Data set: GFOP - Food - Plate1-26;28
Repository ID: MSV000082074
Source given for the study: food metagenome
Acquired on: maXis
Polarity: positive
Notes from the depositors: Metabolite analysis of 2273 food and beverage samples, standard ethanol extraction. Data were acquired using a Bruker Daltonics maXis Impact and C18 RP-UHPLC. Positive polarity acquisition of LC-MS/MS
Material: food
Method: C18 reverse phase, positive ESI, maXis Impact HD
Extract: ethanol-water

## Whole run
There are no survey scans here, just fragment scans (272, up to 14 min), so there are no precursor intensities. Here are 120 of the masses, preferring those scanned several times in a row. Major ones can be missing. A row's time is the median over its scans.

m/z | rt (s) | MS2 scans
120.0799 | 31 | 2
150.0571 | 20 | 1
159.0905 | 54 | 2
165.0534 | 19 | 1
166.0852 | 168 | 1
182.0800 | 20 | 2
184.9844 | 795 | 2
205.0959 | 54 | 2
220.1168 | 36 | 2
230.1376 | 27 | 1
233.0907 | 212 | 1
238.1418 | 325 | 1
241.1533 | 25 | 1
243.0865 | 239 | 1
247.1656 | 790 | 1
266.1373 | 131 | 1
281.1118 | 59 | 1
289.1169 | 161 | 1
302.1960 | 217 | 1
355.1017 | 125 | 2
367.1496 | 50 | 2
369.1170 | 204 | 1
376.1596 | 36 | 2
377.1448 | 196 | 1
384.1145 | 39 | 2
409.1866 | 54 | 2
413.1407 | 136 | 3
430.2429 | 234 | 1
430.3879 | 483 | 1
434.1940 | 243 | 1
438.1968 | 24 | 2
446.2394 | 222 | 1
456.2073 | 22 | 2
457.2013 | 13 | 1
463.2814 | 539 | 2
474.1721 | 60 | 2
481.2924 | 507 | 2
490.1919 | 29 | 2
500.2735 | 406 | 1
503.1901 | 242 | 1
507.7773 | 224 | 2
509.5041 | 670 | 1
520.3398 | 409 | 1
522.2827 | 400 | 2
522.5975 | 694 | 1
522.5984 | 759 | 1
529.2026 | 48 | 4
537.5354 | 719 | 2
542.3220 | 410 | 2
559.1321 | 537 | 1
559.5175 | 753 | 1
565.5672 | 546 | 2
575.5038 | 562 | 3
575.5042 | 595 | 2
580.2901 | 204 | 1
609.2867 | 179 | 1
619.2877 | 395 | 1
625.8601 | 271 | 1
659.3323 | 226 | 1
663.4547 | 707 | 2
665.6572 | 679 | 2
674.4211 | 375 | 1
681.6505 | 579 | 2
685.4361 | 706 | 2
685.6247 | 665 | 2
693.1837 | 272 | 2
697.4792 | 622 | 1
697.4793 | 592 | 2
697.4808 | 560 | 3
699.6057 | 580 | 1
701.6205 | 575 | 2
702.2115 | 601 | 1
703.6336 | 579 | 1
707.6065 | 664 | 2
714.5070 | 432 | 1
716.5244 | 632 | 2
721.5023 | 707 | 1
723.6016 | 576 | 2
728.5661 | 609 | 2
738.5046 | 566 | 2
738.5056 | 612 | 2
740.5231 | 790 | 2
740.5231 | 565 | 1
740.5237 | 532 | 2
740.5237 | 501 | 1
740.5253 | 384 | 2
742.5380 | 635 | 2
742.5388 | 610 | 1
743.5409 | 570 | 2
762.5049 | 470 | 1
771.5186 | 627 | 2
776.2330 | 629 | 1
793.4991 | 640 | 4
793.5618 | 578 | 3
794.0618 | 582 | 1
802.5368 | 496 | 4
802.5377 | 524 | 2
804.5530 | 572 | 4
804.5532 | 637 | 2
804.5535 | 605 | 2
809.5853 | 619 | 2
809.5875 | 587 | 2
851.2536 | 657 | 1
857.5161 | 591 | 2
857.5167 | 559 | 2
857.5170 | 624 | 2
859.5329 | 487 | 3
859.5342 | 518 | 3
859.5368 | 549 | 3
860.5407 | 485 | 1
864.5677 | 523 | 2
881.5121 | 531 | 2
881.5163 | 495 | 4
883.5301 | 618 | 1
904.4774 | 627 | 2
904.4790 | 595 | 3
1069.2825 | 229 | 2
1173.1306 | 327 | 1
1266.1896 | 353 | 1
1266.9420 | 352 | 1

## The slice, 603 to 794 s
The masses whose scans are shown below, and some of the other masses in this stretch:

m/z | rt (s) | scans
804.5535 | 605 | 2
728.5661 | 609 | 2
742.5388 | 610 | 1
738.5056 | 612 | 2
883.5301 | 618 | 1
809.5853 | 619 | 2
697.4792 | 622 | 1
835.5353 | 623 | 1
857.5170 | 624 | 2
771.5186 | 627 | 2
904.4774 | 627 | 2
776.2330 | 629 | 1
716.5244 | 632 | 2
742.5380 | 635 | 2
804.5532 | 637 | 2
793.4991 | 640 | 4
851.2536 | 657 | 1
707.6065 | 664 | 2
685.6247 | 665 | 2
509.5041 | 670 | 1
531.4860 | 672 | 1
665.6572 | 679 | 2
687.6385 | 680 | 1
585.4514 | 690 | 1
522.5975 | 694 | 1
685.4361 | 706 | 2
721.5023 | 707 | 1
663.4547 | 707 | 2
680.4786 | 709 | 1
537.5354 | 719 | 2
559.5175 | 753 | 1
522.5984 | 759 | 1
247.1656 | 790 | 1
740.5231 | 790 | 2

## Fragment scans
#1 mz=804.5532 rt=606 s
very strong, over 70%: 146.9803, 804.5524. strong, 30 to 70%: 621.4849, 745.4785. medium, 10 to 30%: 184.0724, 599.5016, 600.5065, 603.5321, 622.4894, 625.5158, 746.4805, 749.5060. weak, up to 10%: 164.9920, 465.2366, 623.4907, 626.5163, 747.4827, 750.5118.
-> A weak lead: PC 36:4, C44H80NO8P, [M+Na]+.
Peak assignments:
804.5524 = C44H80NNaO8P+ (precursor)
745.4785 = C41H71NaO8P+
146.9803 = C2H5NaO4P+

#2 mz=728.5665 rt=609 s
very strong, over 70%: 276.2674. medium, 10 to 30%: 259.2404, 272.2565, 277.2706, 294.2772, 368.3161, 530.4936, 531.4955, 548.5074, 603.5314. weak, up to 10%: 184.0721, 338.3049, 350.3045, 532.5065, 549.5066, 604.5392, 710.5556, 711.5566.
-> [M+H]+ of HexCer 35:2;O3, C41H77NO9.
Peak assignments:
710.5556 = C41H76NO8+
603.5314 = C39H71O4+
532.5065 = C35H66NO2+
531.4955 = C32H67O5+
530.4936 = C35H64NO2+
368.3161 = C22H42NO3+
350.3045 = C22H40NO2+
338.3049 = C21H40NO2+
294.2772 = C19H36NO+
276.2674 = C19H34N+
272.2565 = C16H34NO2+
259.2404 = C19H31+

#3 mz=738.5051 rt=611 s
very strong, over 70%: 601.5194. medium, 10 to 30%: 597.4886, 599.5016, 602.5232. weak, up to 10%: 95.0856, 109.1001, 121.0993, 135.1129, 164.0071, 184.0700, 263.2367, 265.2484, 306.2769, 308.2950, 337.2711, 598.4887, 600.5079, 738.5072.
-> Ion formula probably C39H74NNaO8P+. Class: Glycerophospholipids.
Peak assignments:
738.5072 = C39H74NNaO8P+ (precursor)
601.5194 = C37H70NaO4+
599.5016 = C37H68NaO4+
109.1001 = C8H13+

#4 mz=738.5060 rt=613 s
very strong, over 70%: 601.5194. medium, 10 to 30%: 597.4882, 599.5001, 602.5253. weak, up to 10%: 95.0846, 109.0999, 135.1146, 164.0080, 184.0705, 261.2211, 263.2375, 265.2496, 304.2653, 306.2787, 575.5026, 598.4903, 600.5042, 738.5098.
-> Composition C41H73NO8P+; not identified further. Class: Glycerophospholipids.
Peak assignments:
738.5098 = C41H73NO8P+ (precursor)
601.5194 = C39H69O4+
599.5001 = C39H67O4+
597.4882 = C39H65O4+
306.2787 = C20H36NO+
263.2375 = C18H31O+
184.0705 = C5H15NO4P+
95.0846 = C7H11+

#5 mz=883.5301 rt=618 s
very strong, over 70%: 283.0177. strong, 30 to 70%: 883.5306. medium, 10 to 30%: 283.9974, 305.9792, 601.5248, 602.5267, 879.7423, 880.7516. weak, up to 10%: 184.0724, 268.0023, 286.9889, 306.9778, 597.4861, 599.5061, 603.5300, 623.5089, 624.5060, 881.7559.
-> Probably PI 36:3, C45H81O13P, as [M+Na]+.

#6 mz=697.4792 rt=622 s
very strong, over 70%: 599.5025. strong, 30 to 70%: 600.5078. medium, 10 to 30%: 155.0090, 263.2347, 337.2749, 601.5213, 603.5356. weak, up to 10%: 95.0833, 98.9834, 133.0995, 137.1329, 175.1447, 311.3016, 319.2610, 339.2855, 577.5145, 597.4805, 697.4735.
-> C39H70O8P+; most likely C39H69O8P as [M+H]+. No structure assigned.
Peak assignments:
697.4735 = C39H70O8P+ (precursor)
601.5213 = C39H69O4+
599.5025 = C39H67O4+
597.4805 = C39H65O4+
577.5145 = C37H69O4+
339.2855 = C21H39O3+
337.2749 = C21H37O3+
319.2610 = C21H35O2+
263.2347 = C18H31O+
155.0090 = C3H8O5P+
137.1329 = C10H17+
133.0995 = C10H13+
98.9834 = H4O4P+
95.0833 = C7H11+

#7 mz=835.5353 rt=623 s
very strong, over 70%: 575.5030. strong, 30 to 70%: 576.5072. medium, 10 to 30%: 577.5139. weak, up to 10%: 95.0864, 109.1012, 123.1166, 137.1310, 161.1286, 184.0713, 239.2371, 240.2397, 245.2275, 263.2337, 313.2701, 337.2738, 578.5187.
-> A weak lead: PI 34:2, C43H79O13P, [M+H]+.
Peak assignments:
575.5030 = C37H67O4+
239.2371 = C16H31O+

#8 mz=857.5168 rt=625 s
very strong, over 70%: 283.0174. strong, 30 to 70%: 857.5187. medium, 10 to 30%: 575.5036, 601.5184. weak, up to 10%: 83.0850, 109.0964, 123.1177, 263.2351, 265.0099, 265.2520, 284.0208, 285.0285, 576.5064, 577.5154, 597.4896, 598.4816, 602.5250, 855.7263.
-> Comes out with scan 7, and together they fit one molecule, C43H79O13P, as [M+H]+ there and [M+Na]+ here. So this ion is probably C43H79NaO13P+.

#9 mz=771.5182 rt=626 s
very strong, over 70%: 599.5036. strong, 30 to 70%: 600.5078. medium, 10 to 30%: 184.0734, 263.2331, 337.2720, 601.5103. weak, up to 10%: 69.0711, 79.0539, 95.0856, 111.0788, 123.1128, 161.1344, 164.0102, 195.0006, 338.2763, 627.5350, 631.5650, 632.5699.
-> C42H76O10P+; most likely C42H75O10P as [M+H]+. No structure assigned.
Peak assignments:
631.5650 = C41H75O4+
627.5350 = C41H71O4+
599.5036 = C39H67O4+
337.2720 = C21H37O3+
263.2331 = C18H31O+
95.0856 = C7H11+
79.0539 = C6H7+
69.0711 = C5H9+

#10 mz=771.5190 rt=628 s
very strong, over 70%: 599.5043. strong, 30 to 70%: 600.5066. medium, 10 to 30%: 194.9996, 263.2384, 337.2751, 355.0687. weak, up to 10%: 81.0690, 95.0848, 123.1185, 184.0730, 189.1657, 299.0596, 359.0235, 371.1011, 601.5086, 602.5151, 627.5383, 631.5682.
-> C42H76O10P+; most likely C42H75O10P as [M+H]+. No structure assigned. Class: Glycerophospholipids.
Peak assignments:
631.5682 = C41H75O4+
599.5043 = C39H67O4+
337.2751 = C21H37O3+
263.2384 = C18H31O+
95.0848 = C7H11+

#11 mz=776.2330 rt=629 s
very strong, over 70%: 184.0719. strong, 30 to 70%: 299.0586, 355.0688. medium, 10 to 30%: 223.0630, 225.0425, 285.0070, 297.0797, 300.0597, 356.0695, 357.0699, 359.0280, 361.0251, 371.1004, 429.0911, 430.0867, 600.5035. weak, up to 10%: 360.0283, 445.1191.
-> Reads as siloxane background ion.

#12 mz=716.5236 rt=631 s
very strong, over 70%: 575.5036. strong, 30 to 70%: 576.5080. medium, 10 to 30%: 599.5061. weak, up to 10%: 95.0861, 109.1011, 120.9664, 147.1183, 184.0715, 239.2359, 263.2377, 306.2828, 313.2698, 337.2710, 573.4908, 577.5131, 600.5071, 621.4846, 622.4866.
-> Level 3: PE 34:2 | C39H74NO8P | [M+H]+.
Peak assignments:
621.4846 = C34H70O7P+
575.5036 = C37H67O4+
337.2710 = C21H37O3+
263.2377 = C18H31O+
239.2359 = C16H31O+

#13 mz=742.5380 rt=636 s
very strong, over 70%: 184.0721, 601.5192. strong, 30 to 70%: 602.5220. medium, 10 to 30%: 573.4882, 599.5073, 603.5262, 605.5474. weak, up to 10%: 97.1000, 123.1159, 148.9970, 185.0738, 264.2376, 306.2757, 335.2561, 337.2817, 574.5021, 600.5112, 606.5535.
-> Composition C41H77NO8P+; not identified further. Class: Glycerophospholipids.
Peak assignments:
605.5474 = C39H73O4+
601.5192 = C39H69O4+
573.4882 = C37H65O4+
335.2561 = C21H35O3+
184.0721 = C5H15NO4P+
123.1159 = C9H15+

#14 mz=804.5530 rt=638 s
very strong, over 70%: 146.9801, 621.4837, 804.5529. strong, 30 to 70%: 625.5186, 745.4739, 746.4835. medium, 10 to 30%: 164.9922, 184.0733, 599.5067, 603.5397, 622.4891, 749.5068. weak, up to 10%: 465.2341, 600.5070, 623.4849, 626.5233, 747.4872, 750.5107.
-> A weak lead: PC 36:4, C44H80NO8P, [M+Na]+.
Peak assignments:
804.5529 = C44H80NNaO8P+ (precursor)
745.4739 = C41H71NaO8P+
146.9801 = C2H5NaO4P+

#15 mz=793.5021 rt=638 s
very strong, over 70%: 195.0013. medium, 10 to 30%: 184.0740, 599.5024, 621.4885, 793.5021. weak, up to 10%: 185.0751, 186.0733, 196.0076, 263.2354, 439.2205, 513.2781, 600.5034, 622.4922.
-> C42H75NaO10P+; most likely C42H75O10P as [M+Na]+. No structure assigned. Class: Glycerophospholipids.
Peak assignments:
793.5021 = C42H75NaO10P+ (precursor)
195.0013 = C3H9NaO6P+

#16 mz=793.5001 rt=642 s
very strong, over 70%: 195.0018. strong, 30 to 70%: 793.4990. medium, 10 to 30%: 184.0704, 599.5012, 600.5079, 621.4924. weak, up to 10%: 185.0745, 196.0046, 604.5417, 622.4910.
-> C42H75NaO10P+; most likely C42H75O10P as [M+Na]+. No structure assigned.

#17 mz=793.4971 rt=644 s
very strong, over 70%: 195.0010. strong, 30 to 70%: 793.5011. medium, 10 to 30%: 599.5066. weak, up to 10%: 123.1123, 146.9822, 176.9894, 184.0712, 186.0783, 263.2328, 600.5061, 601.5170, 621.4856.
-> C42H75NaO10P+; most likely C42H75O10P as [M+Na]+. No structure assigned. Class: Glycerophospholipids.
Peak assignments:
793.5011 = C42H75NaO10P+ (precursor)
195.0010 = C3H9NaO6P+

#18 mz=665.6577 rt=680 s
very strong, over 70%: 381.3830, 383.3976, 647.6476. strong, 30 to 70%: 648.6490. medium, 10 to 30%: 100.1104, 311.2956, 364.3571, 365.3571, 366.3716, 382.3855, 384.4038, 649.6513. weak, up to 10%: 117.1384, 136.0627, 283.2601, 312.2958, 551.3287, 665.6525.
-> C42H85N2O3+; most likely C42H84N2O3 as [M+H]+. No structure assigned.
Peak assignments:
665.6525 = C42H85N2O3+ (precursor)
647.6476 = C42H83N2O2+
383.3976 = C24H51N2O+
381.3830 = C24H49N2O+
366.3716 = C24H48NO+
364.3571 = C24H46NO+
311.2956 = C20H39O2+
283.2601 = C18H35O2+
117.1384 = C6H17N2+
100.1104 = C6H14N+
Candidates for C42H84N2O3 [M+H]+, with the chance of each:
CCCCCCCCCCCCCCCCCC(=O)NCCCCCCNC(=O)CCCCCCCCCCC(O)CCCCCC (in silico) 19%
other 81%

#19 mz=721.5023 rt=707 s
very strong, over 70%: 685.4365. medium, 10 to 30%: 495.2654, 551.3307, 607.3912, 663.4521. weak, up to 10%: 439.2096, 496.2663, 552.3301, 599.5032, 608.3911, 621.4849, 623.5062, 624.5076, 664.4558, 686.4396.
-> Ion formula probably C44H70N2O4P+. This ion alone may not settle the call. Much of the strong signal is not assigned to this ion.

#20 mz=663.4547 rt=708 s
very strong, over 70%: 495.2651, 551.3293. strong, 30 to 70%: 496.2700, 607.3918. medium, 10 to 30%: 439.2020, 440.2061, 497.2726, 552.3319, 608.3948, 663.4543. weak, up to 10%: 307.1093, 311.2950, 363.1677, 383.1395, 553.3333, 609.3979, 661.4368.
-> Level 2: Tris(2,4-di-tert-butylphenyl)phosphate | C42H63O4P | [M+H]+ | CC(C)(C)c1ccc(OP(=O)(Oc2ccc(C(C)(C)C)cc2C(C)(C)C)Oc2ccc(C(C)(C)C)cc2C(C)(C)C)c(C(C)(C)C)c1.
Peak assignments:
663.4543 = C42H64O4P+ (precursor)
607.3918 = C38H56O4P+
551.3293 = C34H48O4P+
495.2651 = C30H40O4P+
439.2020 = C26H32O4P+
383.1395 = C22H24O4P+

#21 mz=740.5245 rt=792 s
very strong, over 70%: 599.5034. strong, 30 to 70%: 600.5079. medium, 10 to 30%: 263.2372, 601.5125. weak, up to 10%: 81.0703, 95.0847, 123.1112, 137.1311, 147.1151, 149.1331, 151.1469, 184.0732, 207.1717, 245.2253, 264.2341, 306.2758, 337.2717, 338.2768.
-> Composition C41H75NO8P+; not identified further.
Peak assignments:
599.5034 = C39H67O4+
337.2717 = C21H37O3+
306.2758 = C20H36NO+
263.2372 = C18H31O+

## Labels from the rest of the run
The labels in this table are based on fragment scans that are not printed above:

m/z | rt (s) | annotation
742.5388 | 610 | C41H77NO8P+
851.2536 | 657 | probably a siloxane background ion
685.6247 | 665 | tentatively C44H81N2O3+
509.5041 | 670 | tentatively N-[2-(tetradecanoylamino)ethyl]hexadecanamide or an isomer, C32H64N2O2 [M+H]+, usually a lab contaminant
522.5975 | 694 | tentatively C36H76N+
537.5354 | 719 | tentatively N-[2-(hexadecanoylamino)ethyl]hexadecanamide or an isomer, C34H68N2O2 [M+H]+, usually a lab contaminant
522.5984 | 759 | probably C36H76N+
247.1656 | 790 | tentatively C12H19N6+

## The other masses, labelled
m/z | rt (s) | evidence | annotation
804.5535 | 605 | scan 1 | tentatively PC 36:4, C44H80NO8P [M+Na]+
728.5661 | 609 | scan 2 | HexCer 35:2;O3, C41H77NO9 [M+H]+
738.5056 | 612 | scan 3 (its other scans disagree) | tentatively C39H74NNaO8P+
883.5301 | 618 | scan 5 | likely PI 36:3, C45H81O13P [M+Na]+
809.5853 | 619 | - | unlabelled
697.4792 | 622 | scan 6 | probably C39H69O8P [M+H]+
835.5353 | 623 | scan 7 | tentatively PI 34:2, C43H79O13P [M+H]+
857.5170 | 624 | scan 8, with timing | probably [M+Na]+ of the molecule that gives 835.5353 (tentatively PI 34:2)
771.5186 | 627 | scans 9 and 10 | probably C42H75O10P [M+H]+
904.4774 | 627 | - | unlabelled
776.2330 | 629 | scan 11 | probably a siloxane background ion
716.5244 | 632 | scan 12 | PE 34:2, C39H74NO8P [M+H]+
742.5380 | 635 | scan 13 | C41H77NO8P+
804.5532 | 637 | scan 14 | tentatively PC 36:4, C44H80NO8P [M+Na]+
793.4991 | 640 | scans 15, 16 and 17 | probably C42H75O10P [M+Na]+
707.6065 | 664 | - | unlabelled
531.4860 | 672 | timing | probably [M+Na]+ of the molecule that gives 509.5041 (C32H64N2O2), usually a lab contaminant
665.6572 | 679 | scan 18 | probably C42H84N2O3 [M+H]+
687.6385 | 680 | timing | probably [M+Na]+ of the molecule that gives 665.6572 (C42H84N2O3)
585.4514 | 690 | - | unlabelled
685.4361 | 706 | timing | probably [M+Na]+ of the molecule that gives 663.4547 (putatively Tris(2,4-di-tert-butylphenyl)phosphate), usually a lab contaminant
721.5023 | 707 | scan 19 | tentatively C44H70N2O4P+ (the spectrum may be mixed)
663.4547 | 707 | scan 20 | putatively Tris(2,4-di-tert-butylphenyl)phosphate, C42H63O4P [M+H]+, usually a lab contaminant
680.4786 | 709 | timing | probably [M+NH4]+ of the molecule that gives 663.4547 (putatively Tris(2,4-di-tert-butylphenyl)phosphate), usually a lab contaminant
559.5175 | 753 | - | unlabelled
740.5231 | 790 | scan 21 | C41H75NO8P+

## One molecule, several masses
- At 623 s, 2 masses probably come from one molecule, tentatively PI 34:2 (C43H79O13P): 835.5353 [M+H]+ and 857.5170 [M+Na]+.
- At 670 s, 2 masses probably come from one molecule, tentatively N-[2-(tetradecanoylamino)ethyl]hexadecanamide or an isomer (C32H64N2O2), usually a lab contaminant: 509.5041 [M+H]+ and 531.4860 [M+Na]+.
- At 679 s, 2 masses probably come from one molecule, C42H84N2O3: 665.6572 [M+H]+ and 687.6385 [M+Na]+.
- At 707 s, 3 masses probably come from one molecule, putatively Tris(2,4-di-tert-butylphenyl)phosphate (C42H63O4P), usually a lab contaminant: 663.4547 [M+H]+, 685.4361 [M+Na]+ and 680.4786 [M+NH4]+.